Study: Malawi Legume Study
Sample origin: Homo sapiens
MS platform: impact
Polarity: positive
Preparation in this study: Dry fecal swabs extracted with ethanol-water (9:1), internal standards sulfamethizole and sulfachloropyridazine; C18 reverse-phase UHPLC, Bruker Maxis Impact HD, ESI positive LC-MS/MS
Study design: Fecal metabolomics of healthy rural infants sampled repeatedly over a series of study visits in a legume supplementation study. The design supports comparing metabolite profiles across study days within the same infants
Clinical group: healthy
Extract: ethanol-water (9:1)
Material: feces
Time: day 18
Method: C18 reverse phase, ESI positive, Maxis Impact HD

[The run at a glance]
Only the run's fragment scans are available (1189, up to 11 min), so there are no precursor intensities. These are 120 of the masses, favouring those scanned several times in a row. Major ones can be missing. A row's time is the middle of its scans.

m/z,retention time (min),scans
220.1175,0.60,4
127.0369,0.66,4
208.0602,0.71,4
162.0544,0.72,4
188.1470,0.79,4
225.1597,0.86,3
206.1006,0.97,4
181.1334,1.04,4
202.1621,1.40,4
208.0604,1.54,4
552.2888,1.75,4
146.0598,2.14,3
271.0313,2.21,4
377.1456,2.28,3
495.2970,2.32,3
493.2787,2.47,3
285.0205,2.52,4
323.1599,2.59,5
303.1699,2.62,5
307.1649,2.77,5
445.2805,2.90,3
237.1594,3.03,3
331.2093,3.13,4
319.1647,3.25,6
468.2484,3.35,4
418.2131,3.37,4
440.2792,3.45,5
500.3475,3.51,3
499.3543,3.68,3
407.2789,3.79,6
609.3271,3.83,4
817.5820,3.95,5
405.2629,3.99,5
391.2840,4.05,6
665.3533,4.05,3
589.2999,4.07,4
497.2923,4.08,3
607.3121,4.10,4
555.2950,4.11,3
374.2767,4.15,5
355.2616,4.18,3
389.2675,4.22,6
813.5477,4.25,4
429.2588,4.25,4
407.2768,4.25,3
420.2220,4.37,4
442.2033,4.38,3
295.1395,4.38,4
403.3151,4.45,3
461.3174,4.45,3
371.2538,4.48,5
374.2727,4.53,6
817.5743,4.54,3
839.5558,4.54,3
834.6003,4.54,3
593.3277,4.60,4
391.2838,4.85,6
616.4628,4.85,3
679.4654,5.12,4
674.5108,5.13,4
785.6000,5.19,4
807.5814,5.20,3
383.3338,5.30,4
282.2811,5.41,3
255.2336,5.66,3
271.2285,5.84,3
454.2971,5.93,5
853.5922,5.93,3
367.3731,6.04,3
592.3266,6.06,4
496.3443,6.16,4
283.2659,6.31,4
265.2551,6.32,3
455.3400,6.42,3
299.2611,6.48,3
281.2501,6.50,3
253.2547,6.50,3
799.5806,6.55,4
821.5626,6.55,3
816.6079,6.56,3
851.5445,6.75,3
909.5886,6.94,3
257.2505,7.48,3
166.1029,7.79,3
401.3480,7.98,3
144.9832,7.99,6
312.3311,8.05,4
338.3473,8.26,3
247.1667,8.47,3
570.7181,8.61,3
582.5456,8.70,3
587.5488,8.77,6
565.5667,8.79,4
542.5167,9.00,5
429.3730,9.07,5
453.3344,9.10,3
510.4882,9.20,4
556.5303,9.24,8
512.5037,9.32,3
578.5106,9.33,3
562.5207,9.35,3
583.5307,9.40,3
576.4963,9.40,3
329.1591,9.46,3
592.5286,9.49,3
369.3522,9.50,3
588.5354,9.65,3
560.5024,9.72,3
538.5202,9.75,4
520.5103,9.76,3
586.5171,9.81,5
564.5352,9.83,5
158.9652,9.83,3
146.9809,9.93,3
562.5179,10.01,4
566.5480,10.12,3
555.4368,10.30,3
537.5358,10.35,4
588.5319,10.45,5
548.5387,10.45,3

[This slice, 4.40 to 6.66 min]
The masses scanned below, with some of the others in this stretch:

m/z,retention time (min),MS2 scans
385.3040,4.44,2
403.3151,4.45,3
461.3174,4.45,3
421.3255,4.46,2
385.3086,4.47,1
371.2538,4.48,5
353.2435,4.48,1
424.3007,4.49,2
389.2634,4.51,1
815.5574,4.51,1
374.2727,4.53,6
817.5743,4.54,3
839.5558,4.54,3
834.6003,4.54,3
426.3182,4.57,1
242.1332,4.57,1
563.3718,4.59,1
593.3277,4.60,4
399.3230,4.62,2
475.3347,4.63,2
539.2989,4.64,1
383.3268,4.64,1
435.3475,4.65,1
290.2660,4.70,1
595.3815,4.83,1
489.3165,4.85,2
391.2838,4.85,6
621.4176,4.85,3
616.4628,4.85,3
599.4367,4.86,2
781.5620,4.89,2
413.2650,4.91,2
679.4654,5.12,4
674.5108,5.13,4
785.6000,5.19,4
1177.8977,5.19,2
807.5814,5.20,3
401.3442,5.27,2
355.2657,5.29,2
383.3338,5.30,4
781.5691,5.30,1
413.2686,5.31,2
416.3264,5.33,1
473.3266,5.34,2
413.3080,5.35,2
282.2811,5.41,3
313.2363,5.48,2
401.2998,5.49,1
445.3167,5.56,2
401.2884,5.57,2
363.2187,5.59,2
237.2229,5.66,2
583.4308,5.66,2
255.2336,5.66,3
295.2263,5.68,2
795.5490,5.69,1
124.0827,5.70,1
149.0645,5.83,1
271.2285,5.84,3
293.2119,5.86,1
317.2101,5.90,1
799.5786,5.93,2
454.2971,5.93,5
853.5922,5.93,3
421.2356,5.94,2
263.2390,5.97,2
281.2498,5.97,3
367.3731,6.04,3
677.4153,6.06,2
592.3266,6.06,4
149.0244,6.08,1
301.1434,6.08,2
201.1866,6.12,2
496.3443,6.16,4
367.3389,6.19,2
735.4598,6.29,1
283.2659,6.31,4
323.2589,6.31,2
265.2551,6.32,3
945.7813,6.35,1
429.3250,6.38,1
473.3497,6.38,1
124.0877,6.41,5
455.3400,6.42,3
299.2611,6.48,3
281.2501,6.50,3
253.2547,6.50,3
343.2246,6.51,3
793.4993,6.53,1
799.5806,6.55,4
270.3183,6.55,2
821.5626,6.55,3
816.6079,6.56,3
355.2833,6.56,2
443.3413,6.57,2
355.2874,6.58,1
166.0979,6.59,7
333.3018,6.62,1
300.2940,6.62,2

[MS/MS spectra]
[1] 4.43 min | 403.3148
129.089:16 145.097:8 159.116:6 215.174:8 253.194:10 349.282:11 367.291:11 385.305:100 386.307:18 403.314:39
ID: Best ion formula, uncertain: C21H43N2O5+. This scan alone may not settle the call.
Annotated peaks: 403.314: precursor | 385.305: C21H41N2O4+ (H2O lost) | 215.174: C11H23N2O2+ (C10H20O3 lost) | 159.116: C12H15+ | 145.097: C6H13N2O2+

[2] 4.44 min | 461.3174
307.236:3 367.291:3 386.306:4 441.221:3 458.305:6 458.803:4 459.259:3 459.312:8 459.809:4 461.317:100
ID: No confident formula. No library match.

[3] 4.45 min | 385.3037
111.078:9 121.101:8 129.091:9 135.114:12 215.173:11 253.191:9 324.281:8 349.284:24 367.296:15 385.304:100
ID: Losses from the precursor: 2 H2O to 349.284. Low-mass fragments fit 121.101 C9H13+. Candidate ion formulas, none certain: C21H41N2O4+ 0.38. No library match.

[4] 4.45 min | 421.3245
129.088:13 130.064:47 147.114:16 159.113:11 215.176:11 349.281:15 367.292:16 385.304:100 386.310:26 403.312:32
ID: Losses from the precursor: H2O to 403.312, 2 H2O to 385.304, 3 H2O to 367.292. No confident formula. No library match.

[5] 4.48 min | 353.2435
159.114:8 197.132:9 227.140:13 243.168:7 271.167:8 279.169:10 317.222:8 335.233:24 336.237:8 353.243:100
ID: Best ion formula, uncertain: C19H33N2O4+.

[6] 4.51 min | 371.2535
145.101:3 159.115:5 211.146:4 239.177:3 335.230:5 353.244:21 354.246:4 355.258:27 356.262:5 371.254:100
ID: Best ion formula, uncertain: C19H35N2O5+. This scan alone may not settle the call.

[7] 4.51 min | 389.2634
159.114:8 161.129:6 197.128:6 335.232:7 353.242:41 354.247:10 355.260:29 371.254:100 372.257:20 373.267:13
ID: Losses from the precursor: H2O to 371.254, 2 H2O to 353.242. Candidate ion formulas, none certain: C22H38NaO4+ 0.52; C19H37N2O6+ 0.46. If right, neutral C22H38O4, [M+Na]+. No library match.

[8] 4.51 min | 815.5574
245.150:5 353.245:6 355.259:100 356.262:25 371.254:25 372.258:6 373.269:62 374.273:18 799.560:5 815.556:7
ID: Best ion formula, uncertain: C48H77O10+. What was isolated is the M+2 isotope of that ion.

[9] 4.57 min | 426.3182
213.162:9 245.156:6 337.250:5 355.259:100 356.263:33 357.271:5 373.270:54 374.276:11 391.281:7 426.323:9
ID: Composition C24H44NO5+; not identified further. This scan alone may not settle the call. Some main peaks are unassigned, so the spectrum may be mixed.

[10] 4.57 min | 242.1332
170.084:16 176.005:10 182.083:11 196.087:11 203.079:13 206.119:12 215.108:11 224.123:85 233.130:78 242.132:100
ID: Losses from the precursor: H2O to 224.123. No confident formula. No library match.

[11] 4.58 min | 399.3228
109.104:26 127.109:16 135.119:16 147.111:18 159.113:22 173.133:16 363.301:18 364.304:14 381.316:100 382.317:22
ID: Best ion formula, uncertain: C27H43O2+. This scan alone may not settle the call.

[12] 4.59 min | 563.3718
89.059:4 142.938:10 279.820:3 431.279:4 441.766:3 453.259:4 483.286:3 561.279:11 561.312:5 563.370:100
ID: Low-mass fragments fit 89.059 C4H9O2+. No confident formula. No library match.

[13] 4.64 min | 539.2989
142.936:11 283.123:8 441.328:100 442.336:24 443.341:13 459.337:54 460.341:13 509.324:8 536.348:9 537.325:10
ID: Best ion formula, uncertain: C27H48NaO7S+. This scan alone may not settle the call. Some main peaks are unassigned, so the spectrum may be mixed.

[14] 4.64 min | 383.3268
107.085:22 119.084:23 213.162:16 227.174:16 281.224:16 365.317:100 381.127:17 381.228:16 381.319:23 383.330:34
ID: Best ion formula, uncertain: C22H43N2O3+.
Annotated peaks: 383.330: precursor | 365.317: C22H41N2O2+ (H2O lost) | 281.224: C16H29N2O2+ (C6H14O lost) | 227.174: C12H23N2O2+ (C10H20O lost) | 213.162: C11H21N2O2+ (C11H22O lost) | 119.084: C9H11+ | 107.085: C8H11+

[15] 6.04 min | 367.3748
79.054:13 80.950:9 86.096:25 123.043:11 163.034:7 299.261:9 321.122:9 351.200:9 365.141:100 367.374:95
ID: Low-mass fragments fit 86.096 C5H12N+, 79.054 C6H7+. No confident formula. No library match.

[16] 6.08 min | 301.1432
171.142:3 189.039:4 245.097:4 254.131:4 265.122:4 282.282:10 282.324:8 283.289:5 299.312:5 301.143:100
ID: Best ion formula, uncertain: C16H22NaO4+. This scan alone may not settle the call.

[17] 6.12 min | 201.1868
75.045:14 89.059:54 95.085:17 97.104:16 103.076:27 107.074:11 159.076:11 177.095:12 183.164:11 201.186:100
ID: Composition C12H25O2+; not identified further. This scan alone may not settle the call.

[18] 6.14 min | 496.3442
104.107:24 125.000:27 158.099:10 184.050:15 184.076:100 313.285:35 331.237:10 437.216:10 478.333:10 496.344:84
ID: Composition C24H51NO7P+; not identified further. This scan alone may not settle the call.
Annotated peaks: 496.344: precursor | 184.076: C12H10NO+ | 125.000: C2H6O4P+ | 104.107: C5H14NO+

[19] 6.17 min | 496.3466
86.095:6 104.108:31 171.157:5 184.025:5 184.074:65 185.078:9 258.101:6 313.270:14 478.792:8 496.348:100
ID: Low-mass fragments fit 104.108 C5H14NO+. No confident formula. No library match.

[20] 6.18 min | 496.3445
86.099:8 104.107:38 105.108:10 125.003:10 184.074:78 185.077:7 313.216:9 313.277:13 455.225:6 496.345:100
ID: Low-mass fragments fit 104.107 C5H14NO+. No confident formula. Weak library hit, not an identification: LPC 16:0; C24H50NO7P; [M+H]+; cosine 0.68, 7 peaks.

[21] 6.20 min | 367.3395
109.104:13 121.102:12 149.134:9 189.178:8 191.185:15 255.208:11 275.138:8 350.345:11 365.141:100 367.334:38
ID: Best ion formula, uncertain: C27H43+. This scan alone may not settle the call. Some main peaks are unassigned, so the spectrum may be mixed.

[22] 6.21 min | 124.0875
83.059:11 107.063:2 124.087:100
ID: Best ion formula, uncertain: C6H10N3+. This scan alone may not settle the call.
Annotated peaks: 124.087: precursor | 83.059: C4H7N2+ (C2H3N lost)

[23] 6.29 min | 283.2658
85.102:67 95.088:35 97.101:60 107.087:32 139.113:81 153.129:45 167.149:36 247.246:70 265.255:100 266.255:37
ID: Composition C18H35O2+; not identified further. This scan alone may not settle the call.

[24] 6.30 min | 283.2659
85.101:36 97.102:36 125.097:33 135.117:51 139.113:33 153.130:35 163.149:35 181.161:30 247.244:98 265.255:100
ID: Composition C18H35O2+; not identified further. This scan alone may not settle the call.

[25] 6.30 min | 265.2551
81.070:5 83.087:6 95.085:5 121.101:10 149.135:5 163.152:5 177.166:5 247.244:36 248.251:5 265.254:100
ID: Best ion formula, uncertain: C18H33O+. This scan alone may not settle the call.
Annotated peaks: 265.254: precursor | 247.244: C18H31+ (H2O lost) | 121.101: C9H13+ (C9H20O lost) | 95.085: C7H11+ (C11H22O lost) | 81.070: C6H9+ (C12H24O lost)

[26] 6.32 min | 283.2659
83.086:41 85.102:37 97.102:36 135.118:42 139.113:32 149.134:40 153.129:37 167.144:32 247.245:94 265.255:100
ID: Composition C18H35O2+; not identified further.
Annotated peaks: 167.144: C11H19O+ (C7H16O lost) | 149.134: C11H17+ | 139.113: C9H15O+ (C9H20O lost) | 135.118: C10H15+ | 97.102: C7H13+ (C11H22O2 lost) | 85.102: C6H13+ (C12H22O2 lost) | 83.086: C6H11+

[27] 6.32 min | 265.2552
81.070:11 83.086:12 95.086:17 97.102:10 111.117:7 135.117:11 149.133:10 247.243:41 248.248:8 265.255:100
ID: Best ion formula, uncertain: C18H33O+. This scan alone may not settle the call.
Annotated peaks: 265.255: precursor | 247.243: C18H31+ (H2O lost) | 149.133: C11H17+ (C7H16O lost) | 135.117: C10H15+ (C8H18O lost) | 111.117: C8H15+ (C10H18O lost) | 97.102: C7H13+ (C11H20O lost) | 95.086: C7H11+ (C11H22O lost) | 83.086: C6H11+ (C12H22O lost) | 81.070: C6H9+ (C12H24O lost)

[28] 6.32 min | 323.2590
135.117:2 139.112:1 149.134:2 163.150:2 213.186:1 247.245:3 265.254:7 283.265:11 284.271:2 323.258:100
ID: Best ion formula, uncertain: C18H36NaO3+.
Annotated peaks: 323.258: precursor | 283.265: C18H35O2+ (HNaO lost) | 265.254: C18H33O+ | 213.186: C13H25O2+ (C5H11NaO lost) | 149.134: C11H17+ | 139.112: C9H15O+ | 135.117: C10H15+

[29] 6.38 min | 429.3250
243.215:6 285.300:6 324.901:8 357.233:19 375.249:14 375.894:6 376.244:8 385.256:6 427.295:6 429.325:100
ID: No confident formula. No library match.

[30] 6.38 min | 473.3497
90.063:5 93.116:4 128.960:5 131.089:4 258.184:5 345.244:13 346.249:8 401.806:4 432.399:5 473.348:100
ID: No confident formula. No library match.

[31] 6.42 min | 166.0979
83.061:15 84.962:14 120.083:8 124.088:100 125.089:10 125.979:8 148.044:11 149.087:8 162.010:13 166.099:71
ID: Best ion formula, uncertain: C8H12N3O+.

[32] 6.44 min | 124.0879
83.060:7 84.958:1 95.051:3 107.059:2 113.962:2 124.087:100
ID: Best ion formula, uncertain: C6H10N3+.

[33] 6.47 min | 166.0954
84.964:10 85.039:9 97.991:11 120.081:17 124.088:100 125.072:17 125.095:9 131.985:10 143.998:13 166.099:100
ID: Low-mass fragments fit 85.039 C3H5N2O+. No confident formula. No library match.

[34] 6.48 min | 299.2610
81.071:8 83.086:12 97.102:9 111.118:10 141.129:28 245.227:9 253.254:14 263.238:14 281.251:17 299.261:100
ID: Likely formula C18H34O3 ([M+H]+, ion C18H35O3+). Class: Fatty Acyls.
Candidates for C18H34O3 [M+H]+, with the chance of each: 10-Oxooctadecanoic acid, CCCCCCCCC(=O)CCCCCCCCC(=O)O 26% | FA 18:1+1O, CCCCCCCCC1OC1CCCCCCCC(=O)O 5% | something else 69%
Annotated peaks: 299.261: precursor | 263.238: C18H31O+ (2 H2O lost) | 253.254: C17H33O+ (CH2O2 lost) | 245.227: C18H29+ (3 H2O lost) | 111.118: C8H15+ (C10H20O3 lost) | 97.102: C7H13+ | 83.086: C6H11+ | 81.071: C6H9+

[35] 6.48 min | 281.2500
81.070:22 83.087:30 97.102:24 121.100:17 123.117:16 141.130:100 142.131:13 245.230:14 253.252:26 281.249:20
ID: Appears at about the same time as scan 34, and the two masses fit one molecule, C18H34O3, as [M+H]+ there and [M+H-H2O]+ here. So this ion is probably C18H33O2+.

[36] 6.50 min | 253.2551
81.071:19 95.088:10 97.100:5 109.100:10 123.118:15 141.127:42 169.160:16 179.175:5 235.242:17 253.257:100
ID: Low-mass fragments fit 169.160 C11H21O+, 123.118 C9H15+, 81.071 C6H9+. No confident formula. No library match.

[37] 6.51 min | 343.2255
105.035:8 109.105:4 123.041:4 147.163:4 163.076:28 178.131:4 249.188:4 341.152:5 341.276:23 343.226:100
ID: Elutes with scan 34, and the two masses fit one molecule, C18H34O3, as [M+H]+ there and [M+2Na-H]+ here. Going by this scan only: Best ion formula, uncertain: C20H32NaO3+. This scan alone may not settle the call.

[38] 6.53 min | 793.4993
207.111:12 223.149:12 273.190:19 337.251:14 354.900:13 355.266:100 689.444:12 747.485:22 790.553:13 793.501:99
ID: Best ion formula, uncertain: C42H75NaO10P+. This ion alone may not settle the call.
Annotated peaks: 793.501: precursor | 355.266: C24H35O2+ | 223.149: C17H19+

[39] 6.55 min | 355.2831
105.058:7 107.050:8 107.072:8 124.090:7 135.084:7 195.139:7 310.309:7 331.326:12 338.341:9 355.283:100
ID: Best ion formula, uncertain: C21H39O4+. This scan alone may not settle the call.

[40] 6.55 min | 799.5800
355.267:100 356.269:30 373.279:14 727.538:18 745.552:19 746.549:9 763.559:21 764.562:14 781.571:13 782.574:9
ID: Losses from the precursor: H2O to 781.571, 2 H2O to 763.559, 3 H2O to 745.552. No confident formula. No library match.

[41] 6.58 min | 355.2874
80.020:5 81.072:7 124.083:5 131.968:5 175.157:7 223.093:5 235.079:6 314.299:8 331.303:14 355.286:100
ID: Best ion formula, uncertain: C21H39O4+. This scan alone may not settle the call.

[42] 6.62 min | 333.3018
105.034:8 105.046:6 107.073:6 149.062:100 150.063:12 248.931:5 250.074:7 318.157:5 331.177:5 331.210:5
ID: Best ion formula, uncertain: C19H41O4+. This scan alone may not settle the call. Some main peaks are unassigned, so the spectrum may be mixed.

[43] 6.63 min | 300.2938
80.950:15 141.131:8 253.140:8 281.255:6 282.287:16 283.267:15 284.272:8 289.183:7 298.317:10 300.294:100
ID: Losses from the precursor: NH3 to 283.267. No confident formula. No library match.

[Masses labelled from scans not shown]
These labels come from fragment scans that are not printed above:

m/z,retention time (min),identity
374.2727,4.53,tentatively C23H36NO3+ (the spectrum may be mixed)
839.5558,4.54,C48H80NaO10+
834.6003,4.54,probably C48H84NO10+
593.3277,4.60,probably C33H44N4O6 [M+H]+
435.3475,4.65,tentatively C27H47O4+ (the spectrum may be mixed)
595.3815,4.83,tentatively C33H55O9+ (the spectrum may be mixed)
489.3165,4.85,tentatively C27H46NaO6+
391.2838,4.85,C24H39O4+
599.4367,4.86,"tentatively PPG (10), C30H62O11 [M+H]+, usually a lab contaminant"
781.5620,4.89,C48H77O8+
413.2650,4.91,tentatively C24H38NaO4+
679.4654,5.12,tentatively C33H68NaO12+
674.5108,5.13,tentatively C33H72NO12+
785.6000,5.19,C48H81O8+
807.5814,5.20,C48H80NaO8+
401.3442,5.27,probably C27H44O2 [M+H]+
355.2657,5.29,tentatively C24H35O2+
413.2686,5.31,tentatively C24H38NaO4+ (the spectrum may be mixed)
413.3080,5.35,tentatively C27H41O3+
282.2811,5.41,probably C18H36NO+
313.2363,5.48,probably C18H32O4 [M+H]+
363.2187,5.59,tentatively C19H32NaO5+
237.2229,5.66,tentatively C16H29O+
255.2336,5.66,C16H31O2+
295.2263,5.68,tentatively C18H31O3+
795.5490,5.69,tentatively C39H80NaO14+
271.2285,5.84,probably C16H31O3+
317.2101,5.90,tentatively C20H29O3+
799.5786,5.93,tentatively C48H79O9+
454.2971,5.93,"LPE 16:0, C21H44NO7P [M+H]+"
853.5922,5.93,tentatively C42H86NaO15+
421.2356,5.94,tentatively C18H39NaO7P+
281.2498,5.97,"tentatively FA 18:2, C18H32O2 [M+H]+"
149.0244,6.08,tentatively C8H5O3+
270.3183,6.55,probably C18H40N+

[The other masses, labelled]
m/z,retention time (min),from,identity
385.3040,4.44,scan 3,unknown
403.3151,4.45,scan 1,tentatively C21H43N2O5+
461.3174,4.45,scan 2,unknown
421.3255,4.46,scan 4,unknown
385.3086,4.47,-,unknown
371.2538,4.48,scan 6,tentatively C19H35N2O5+
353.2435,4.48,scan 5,tentatively C19H33N2O4+
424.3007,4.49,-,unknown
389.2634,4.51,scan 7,unknown
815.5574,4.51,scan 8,perhaps an isotope peak of C48H77O10+
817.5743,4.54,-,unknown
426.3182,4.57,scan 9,probably C24H44NO5+ (the spectrum may be mixed)
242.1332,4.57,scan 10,unknown
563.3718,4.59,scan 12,unknown
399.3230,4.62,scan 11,tentatively C27H43O2+
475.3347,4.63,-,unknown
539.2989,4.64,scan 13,tentatively C27H48NaO7S+ (the spectrum may be mixed)
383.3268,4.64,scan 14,tentatively C22H43N2O3+
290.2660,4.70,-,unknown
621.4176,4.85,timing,"probably [M+Na]+ of the molecule that gives 599.4367 (tentatively PPG (10)), usually a lab contaminant"
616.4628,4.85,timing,"probably [M+NH4]+ of the molecule that gives 599.4367 (tentatively PPG (10)), usually a lab contaminant"
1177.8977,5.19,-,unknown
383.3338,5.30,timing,probably [M+H-H2O]+ of the molecule that gives 401.3442 (C27H44O2)
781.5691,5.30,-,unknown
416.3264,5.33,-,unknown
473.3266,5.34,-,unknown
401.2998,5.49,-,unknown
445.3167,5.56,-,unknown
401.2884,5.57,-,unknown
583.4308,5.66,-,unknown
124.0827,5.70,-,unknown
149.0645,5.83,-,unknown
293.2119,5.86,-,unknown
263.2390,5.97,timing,probably [M+H-H2O]+ of the molecule that gives 281.2498 (tentatively FA 18:2)
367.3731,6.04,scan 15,unknown
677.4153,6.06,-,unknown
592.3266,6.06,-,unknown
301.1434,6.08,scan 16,tentatively C16H22NaO4+
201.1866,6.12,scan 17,probably C12H25O2+
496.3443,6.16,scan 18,probably C24H51NO7P+
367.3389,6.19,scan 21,tentatively C27H43+ (the spectrum may be mixed)
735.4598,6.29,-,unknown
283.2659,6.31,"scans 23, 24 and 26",probably C18H35O2+
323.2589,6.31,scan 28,tentatively C18H36NaO3+
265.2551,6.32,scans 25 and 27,tentatively C18H33O+
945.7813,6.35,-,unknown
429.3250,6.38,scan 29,unknown
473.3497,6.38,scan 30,unknown
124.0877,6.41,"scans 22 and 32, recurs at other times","tentatively C6H10N3+ (perhaps background, or a peak's tail)"
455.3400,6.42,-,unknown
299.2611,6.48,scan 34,probably C18H34O3 [M+H]+
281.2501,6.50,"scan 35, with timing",probably [M+H-H2O]+ of the molecule that gives 299.2611 (C18H34O3)
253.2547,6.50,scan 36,unknown
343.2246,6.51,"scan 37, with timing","tentatively C20H32NaO3+, though it may just be [M+2Na-H]+ of the molecule that gives 299.2611 (C18H34O3)"
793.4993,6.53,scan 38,tentatively C42H75NaO10P+
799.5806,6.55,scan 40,unknown
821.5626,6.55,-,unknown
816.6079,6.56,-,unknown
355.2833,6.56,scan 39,tentatively C21H39O4+
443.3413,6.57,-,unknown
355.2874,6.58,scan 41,tentatively C21H39O4+
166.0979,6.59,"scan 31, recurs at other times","tentatively C8H12N3O+ (perhaps background, or a peak's tail)"
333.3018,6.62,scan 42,tentatively C19H41O4+ (the spectrum may be mixed)
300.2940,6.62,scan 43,unknown

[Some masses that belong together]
- At 4.86 min, 3 masses probably come from one molecule, tentatively PPG (10) (C30H62O11), usually a lab contaminant: 599.4367 [M+H]+, 621.4176 [M+Na]+ and 616.4628 [M+NH4]+.
- At 5.27 min, 2 masses probably come from one molecule, C27H44O2: 401.3442 [M+H]+ and 383.3338 [M+H-H2O]+.
- At 5.97 min, 2 masses probably come from one molecule, tentatively FA 18:2 (C18H32O2): 281.2498 [M+H]+ and 263.2390 [M+H-H2O]+.
- At 6.48 min, 2 masses probably come from one molecule, C18H34O3: 299.2611 [M+H]+ and 281.2501 [M+H-H2O]+.